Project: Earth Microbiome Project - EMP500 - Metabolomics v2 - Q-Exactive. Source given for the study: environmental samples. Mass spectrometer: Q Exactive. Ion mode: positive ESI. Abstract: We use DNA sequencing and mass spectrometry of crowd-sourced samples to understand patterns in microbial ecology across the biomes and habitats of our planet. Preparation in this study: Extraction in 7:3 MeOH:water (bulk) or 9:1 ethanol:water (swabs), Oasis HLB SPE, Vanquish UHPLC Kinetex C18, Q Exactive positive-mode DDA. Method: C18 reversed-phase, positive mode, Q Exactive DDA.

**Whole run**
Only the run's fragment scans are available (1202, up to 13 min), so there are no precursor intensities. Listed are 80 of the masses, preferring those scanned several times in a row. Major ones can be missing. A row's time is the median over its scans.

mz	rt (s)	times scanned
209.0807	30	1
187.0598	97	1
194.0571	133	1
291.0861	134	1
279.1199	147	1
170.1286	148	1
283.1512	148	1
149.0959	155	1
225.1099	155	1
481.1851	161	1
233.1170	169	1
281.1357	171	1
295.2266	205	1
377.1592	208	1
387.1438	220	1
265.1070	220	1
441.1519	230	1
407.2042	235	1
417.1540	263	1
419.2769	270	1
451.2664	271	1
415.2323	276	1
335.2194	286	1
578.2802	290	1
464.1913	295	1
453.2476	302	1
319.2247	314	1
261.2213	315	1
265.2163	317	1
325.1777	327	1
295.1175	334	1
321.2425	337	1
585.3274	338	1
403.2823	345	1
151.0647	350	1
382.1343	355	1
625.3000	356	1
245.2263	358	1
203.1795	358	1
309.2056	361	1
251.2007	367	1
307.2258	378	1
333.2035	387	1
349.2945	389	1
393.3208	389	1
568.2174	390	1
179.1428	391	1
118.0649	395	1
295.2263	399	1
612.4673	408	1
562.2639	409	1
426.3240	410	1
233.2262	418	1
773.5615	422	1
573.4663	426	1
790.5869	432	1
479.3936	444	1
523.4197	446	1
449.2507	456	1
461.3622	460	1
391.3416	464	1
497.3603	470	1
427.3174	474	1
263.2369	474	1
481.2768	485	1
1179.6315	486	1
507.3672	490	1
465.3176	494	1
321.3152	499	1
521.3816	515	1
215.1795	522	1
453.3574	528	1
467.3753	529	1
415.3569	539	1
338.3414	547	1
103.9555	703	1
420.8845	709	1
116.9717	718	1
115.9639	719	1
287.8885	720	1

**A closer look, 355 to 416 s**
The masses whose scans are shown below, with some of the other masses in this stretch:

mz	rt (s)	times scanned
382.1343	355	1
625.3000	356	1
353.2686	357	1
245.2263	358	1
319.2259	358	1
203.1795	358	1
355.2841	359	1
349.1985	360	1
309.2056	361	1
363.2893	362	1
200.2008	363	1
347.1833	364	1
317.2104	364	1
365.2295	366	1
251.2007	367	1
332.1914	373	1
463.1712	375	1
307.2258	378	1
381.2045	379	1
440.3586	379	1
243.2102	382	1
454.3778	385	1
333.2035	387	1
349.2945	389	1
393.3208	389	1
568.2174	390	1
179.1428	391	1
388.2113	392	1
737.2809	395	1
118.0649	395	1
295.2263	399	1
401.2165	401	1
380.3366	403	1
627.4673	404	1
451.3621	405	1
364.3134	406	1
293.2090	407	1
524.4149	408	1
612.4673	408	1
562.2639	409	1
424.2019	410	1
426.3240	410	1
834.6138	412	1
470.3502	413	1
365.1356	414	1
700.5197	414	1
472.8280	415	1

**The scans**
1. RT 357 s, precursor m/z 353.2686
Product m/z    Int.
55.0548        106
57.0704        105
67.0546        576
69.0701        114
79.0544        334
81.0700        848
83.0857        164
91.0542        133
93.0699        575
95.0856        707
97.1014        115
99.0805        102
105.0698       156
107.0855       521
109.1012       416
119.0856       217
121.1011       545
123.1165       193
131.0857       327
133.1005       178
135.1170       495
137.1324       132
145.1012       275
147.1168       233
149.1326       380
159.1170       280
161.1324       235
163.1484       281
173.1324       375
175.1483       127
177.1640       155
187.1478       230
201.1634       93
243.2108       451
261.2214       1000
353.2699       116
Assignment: Tentatively the lipid MG 18:3 (C21H36O4, [M+H]+).
Peak formulas, by exact mass:
  55.0548 = C4H7+
  57.0704 = C4H9+
  67.0546 = C5H7+
  69.0701 = C5H9+
  79.0544 = C6H7+
  81.0700 = C6H9+
  83.0857 = C6H11+
  91.0542 = C7H7+
  93.0699 = C7H9+
  95.0856 = C7H11+
  97.1014 = C7H13+
  99.0805 = C6H11O+
  105.0698 = C8H9+
  107.0855 = C8H11+
  109.1012 = C8H13+
  119.0856 = C9H11+
  121.1011 = C9H13+
  123.1165 = C9H15+
  131.0857 = C10H11+
  133.1005 = C10H13+
  135.1170 = C10H15+
  137.1324 = C10H17+
  145.1012 = C11H13+
  147.1168 = C11H15+
  149.1326 = C11H17+
  159.1170 = C12H15+
  161.1324 = C12H17+
  163.1484 = C12H19+
  173.1324 = C13H17+
  175.1483 = C13H19+
  177.1640 = C13H21+
  187.1478 = C14H19+
  243.2108 = C18H27+
  261.2214 = C18H29O+
  353.2699 = C21H37O4+ (precursor)

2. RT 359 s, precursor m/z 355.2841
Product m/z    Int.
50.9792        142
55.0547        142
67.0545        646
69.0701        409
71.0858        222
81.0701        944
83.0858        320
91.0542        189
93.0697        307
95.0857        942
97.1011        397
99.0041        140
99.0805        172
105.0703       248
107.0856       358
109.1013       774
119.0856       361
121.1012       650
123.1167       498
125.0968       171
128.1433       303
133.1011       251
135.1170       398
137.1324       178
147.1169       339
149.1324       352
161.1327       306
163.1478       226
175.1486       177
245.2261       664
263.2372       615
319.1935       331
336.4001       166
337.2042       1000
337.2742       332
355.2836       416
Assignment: The ion is C21H39O4+. A better scan would help confirm this.
Peak formulas, by exact mass:
  55.0547 = C4H7+
  67.0545 = C5H7+
  69.0701 = C5H9+
  71.0858 = C5H11+
  81.0701 = C6H9+
  83.0858 = C6H11+
  91.0542 = C7H7+
  93.0697 = C7H9+
  95.0857 = C7H11+
  97.1011 = C7H13+
  99.0805 = C6H11O+
  105.0703 = C8H9+
  107.0856 = C8H11+
  109.1013 = C8H13+
  119.0856 = C9H11+
  121.1012 = C9H13+
  123.1167 = C9H15+
  125.0968 = C8H13O+
  133.1011 = C10H13+
  135.1170 = C10H15+
  137.1324 = C10H17+
  147.1169 = C11H15+
  149.1324 = C11H17+
  161.1327 = C12H17+
  163.1478 = C12H19+
  175.1486 = C13H19+
  245.2261 = C18H29+
  263.2372 = C18H31O+
  337.2742 = C21H37O3+
  355.2836 = C21H39O4+ (precursor)

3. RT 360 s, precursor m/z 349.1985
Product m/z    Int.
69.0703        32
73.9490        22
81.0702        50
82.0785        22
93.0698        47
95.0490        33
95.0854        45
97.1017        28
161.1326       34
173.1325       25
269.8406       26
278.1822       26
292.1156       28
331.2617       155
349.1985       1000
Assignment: Tentative composition C18H30NaO5+. A better scan would help confirm this.
Peak formulas, by exact mass:
  69.0703 = C5H9+
  81.0702 = C6H9+
  93.0698 = C7H9+
  95.0490 = C6H7O+
  95.0854 = C7H11+
  97.1017 = C7H13+
  161.1326 = C12H17+
  173.1325 = C13H17+
  349.1985 = C18H30NaO5+ (precursor)

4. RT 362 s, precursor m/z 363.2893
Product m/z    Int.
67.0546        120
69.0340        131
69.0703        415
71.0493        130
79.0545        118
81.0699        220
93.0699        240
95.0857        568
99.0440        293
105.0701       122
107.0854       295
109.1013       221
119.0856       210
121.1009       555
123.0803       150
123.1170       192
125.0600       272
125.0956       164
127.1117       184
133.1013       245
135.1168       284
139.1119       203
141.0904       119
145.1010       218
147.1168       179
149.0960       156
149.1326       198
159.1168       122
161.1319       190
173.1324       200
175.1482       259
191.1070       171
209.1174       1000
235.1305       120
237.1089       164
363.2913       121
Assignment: Tentative composition C23H39O3+. A better scan would help confirm this.
Peak formulas, by exact mass:
  67.0546 = C5H7+
  69.0340 = C4H5O+
  69.0703 = C5H9+
  71.0493 = C4H7O+
  79.0545 = C6H7+
  81.0699 = C6H9+
  93.0699 = C7H9+
  95.0857 = C7H11+
  99.0440 = C5H7O2+
  105.0701 = C8H9+
  107.0854 = C8H11+
  109.1013 = C8H13+
  119.0856 = C9H11+
  121.1009 = C9H13+
  123.0803 = C8H11O+
  123.1170 = C9H15+
  125.0600 = C7H9O2+
  125.0956 = C8H13O+
  127.1117 = C8H15O+
  133.1013 = C10H13+
  135.1168 = C10H15+
  139.1119 = C9H15O+
  141.0904 = C8H13O2+
  145.1010 = C11H13+
  147.1168 = C11H15+
  149.0960 = C10H13O+
  149.1326 = C11H17+
  159.1168 = C12H15+
  161.1319 = C12H17+
  173.1324 = C13H17+
  175.1482 = C13H19+
  191.1070 = C12H15O2+
  209.1174 = C12H17O3+
  363.2913 = C23H39O3+ (precursor)

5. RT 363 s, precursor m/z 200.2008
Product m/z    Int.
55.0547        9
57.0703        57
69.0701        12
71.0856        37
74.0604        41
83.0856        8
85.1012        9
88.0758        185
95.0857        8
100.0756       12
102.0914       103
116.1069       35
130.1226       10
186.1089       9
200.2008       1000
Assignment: Likely Dodecanamide, CCCCCCCCCCCC(N)=O or a close isomer (C12H25NO, [M+H]+).
Peak formulas, by exact mass:
  55.0547 = C4H7+
  57.0703 = C4H9+
  69.0701 = C5H9+
  71.0856 = C5H11+
  74.0604 = C3H8NO+
  83.0856 = C6H11+
  85.1012 = C6H13+
  88.0758 = C4H10NO+
  95.0857 = C7H11+
  100.0756 = C5H10NO+
  102.0914 = C5H12NO+
  116.1069 = C6H14NO+
  130.1226 = C7H16NO+
  200.2008 = C12H26NO+ (precursor)

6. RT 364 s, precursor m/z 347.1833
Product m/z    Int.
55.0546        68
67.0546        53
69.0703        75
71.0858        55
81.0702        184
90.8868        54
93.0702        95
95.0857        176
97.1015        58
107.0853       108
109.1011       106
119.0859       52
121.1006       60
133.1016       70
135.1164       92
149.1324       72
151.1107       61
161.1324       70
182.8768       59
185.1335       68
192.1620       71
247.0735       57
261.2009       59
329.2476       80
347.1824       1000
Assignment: Tentative composition C18H28NaO5+. Another ion of the same compound would help confirm this.
Peak formulas, by exact mass:
  55.0546 = C4H7+
  67.0546 = C5H7+
  69.0703 = C5H9+
  71.0858 = C5H11+
  81.0702 = C6H9+
  93.0702 = C7H9+
  95.0857 = C7H11+
  97.1015 = C7H13+
  107.0853 = C8H11+
  109.1011 = C8H13+
  119.0859 = C9H11+
  121.1006 = C9H13+
  133.1016 = C10H13+
  135.1164 = C10H15+
  149.1324 = C11H17+
  151.1107 = C10H15O+
  161.1324 = C12H17+
  347.1824 = C18H28NaO5+ (precursor)

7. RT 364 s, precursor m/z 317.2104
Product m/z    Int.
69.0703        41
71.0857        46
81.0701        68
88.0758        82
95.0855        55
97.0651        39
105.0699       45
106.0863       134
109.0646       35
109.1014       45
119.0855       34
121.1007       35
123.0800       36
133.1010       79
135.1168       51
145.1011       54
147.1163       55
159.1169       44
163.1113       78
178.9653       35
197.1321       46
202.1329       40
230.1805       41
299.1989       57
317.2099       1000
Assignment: The ion is C20H29O3+.
Peak formulas, by exact mass:
  69.0703 = C5H9+
  71.0857 = C5H11+
  81.0701 = C6H9+
  95.0855 = C7H11+
  97.0651 = C6H9O+
  105.0699 = C8H9+
  109.0646 = C7H9O+
  109.1014 = C8H13+
  119.0855 = C9H11+
  121.1007 = C9H13+
  123.0800 = C8H11O+
  133.1010 = C10H13+
  135.1168 = C10H15+
  145.1011 = C11H13+
  147.1163 = C11H15+
  159.1169 = C12H15+
  163.1113 = C11H15O+
  197.1321 = C15H17+
  317.2099 = C20H29O3+ (precursor)

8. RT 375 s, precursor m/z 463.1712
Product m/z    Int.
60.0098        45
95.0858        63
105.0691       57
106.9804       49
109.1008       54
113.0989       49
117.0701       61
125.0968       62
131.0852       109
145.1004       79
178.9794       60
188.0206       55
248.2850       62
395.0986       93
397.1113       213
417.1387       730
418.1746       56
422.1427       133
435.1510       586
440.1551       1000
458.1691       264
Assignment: Fragments with one fitting formula: 131.0852 C10H11+, 117.0701 C9H9+, 109.1008 C8H13+, 95.0858 C7H11+. Formula: undetermined. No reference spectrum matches.

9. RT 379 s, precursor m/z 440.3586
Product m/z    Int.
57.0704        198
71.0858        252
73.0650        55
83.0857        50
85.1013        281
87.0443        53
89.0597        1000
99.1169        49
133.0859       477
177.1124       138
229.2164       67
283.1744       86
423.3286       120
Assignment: [M+NH4]+ of C22H46O7; a weak lead is CCCCCCCCCCOCCOCCOCCOCCOCCOCCO or something close to it. Likely class: Organooxygen compounds.
Peak formulas, by exact mass:
  57.0704 = C4H9+
  71.0858 = C5H11+
  73.0650 = C4H9O+
  83.0857 = C6H11+
  85.1013 = C6H13+
  87.0443 = C4H7O2+
  89.0597 = C4H9O2+
  99.1169 = C7H15+
  133.0859 = C6H13O3+
  177.1124 = C8H17O4+
  229.2164 = C14H29O2+
  283.1744 = C12H27O7+

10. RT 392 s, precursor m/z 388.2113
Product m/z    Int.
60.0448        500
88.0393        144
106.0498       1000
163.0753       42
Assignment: Tentative composition C22H30NO5+.
Peak formulas, by exact mass:
  60.0448 = C2H6NO+
  88.0393 = C3H6NO2+
  106.0498 = C3H8NO3+
  163.0753 = C10H11O2+

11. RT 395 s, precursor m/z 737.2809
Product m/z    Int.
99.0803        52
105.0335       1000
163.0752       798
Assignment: Formula candidates: C39H45O14+, score 0.64; C27H49N2O21+, score 0.15. The first would be C39H44O14 as [M+H]+. Assuming C39H45O14+: fragments: 163.0752 C10H11O2+, 105.0335 C7H5O+, 99.0803 C6H11O+. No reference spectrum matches.

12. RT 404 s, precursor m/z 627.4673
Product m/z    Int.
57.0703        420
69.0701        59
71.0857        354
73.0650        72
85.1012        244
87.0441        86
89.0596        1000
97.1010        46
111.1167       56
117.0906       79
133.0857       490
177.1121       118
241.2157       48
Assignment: [M+H]+ of C32H66O11; a weak lead is CCCCCCCCCCCCOCCOCCOCCOCCOCCOCCOCCOCCOCCOCCO or something close to it.
Peak formulas, by exact mass:
  57.0703 = C4H9+
  69.0701 = C5H9+
  71.0857 = C5H11+
  73.0650 = C4H9O+
  85.1012 = C6H13+
  87.0441 = C4H7O2+
  89.0596 = C4H9O2+
  97.1010 = C7H13+
  111.1167 = C8H15+
  117.0906 = C6H13O2+
  133.0857 = C6H13O3+
  177.1121 = C8H17O4+
  241.2157 = C15H29O2+

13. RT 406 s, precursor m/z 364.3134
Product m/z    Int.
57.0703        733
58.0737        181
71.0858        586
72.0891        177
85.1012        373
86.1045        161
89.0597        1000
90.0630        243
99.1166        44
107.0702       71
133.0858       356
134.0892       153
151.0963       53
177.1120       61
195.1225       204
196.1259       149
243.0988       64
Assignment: Likely 3,6,9,12-Tetraoxatetracosan-1-ol, CCCCCCCCCCCCOCCOCCOCCOCCO or a close isomer (C20H42O5, [M+H]+). What was isolated is the M+1 isotope of that ion.

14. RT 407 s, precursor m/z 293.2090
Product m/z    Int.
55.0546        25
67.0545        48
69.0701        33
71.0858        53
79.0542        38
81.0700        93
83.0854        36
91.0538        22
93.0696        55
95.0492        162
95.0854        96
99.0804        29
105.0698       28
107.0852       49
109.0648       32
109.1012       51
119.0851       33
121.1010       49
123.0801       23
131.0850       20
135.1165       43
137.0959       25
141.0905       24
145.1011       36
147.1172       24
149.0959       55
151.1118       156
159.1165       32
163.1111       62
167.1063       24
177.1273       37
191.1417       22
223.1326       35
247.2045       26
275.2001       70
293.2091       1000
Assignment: Mass differences fit CH2O2 to 247.2045. Fragments with one fitting formula: 159.1165 C12H15+, 141.0905 C8H13O2+, 137.0959 C9H13O+, 135.1165 C10H15+, 131.0850 C10H11+, 123.0801 C8H11O+, 121.1010 C9H13+, 119.0851 C9H11+, 109.1012 C8H13+, 107.0852 C8H11+, 99.0804 C6H11O+, 95.0854 C7H11+, 93.0696 C7H9+, 91.0538 C7H7+, 83.0854 C6H11+, 81.0700 C6H9+, 79.0542 C6H7+, 71.0858 C5H11+, 69.0701 C5H9+, 67.0545 C5H7+, 55.0546 C4H7+. Formula: undetermined. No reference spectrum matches.

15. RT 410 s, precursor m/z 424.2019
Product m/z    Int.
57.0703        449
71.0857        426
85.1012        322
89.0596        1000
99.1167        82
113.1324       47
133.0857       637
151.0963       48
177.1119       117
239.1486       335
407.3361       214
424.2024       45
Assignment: Fragments with one fitting formula: 133.0857 C6H13O3+, 99.1167 C7H15+, 89.0596 C4H9O2+, 85.1012 C6H13+, 71.0857 C5H11+, 57.0703 C4H9+. Possible markers: 133.0857 (polyethylene glycol unit), 89.0596 (polyethylene glycol unit). Formula: undetermined. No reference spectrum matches.

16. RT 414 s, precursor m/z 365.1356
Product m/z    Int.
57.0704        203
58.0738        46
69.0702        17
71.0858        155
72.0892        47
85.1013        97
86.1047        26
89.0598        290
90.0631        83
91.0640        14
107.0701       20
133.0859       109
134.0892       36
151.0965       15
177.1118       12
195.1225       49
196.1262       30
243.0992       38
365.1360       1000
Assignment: Fragments with one fitting formula: 151.0965 C6H15O4+, 133.0859 C6H13O3+, 107.0701 C4H11O3+, 89.0598 C4H9O2+, 85.1013 C6H13+, 71.0858 C5H11+, 69.0702 C5H9+, 57.0704 C4H9+. Possible markers: 133.0859 (polyethylene glycol unit), 89.0598 (polyethylene glycol unit). Formula candidates: C15H26O8P+, score 0.44; C20H22NaO5+, score 0.14. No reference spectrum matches.

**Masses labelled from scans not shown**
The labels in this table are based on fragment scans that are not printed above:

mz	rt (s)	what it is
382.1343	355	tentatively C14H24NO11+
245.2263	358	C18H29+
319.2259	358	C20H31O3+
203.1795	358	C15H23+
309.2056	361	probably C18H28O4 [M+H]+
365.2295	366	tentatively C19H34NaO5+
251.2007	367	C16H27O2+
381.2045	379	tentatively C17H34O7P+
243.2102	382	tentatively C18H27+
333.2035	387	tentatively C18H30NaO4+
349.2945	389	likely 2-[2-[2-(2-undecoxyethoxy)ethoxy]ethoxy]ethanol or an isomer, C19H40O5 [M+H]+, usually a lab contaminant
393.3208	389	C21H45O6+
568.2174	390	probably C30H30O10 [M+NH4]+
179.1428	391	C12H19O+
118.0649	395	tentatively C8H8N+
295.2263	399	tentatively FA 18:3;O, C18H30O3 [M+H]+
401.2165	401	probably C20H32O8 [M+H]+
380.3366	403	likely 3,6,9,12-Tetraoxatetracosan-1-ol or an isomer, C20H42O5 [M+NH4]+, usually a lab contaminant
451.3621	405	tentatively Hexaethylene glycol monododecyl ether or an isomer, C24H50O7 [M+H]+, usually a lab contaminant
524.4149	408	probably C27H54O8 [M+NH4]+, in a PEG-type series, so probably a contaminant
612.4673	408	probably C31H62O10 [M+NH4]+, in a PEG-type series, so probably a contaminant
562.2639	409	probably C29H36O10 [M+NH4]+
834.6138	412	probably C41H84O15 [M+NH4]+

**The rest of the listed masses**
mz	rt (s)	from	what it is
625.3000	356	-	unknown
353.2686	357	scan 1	tentatively MG 18:3, C21H36O4 [M+H]+
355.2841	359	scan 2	probably C21H39O4+
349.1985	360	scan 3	tentatively C18H30NaO5+
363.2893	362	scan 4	tentatively C23H39O3+
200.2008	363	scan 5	likely Dodecanamide or an isomer, C12H25NO [M+H]+, usually a lab contaminant
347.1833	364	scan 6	tentatively C18H28NaO5+
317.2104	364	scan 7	C20H29O3+
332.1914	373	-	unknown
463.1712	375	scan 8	unknown
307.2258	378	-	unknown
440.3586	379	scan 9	tentatively CCCCCCCCCCOCCOCCOCCOCCOCCOCCO or an isomer, C22H46O7 [M+NH4]+, usually a lab contaminant
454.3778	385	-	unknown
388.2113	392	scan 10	tentatively C22H30NO5+
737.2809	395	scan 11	unknown
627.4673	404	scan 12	tentatively CCCCCCCCCCCCOCCOCCOCCOCCOCCOCCOCCOCCOCCOCCO or an isomer, C32H66O11 [M+H]+, usually a lab contaminant
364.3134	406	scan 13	perhaps an isotope peak of C20H43O5+
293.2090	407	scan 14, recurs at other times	unknown (perhaps background, or a peak's tail)
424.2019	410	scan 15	unknown
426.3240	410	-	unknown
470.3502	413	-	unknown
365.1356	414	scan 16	unknown
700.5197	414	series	probably a PEG-type polymer or detergent, in a series with steps of C2H4O
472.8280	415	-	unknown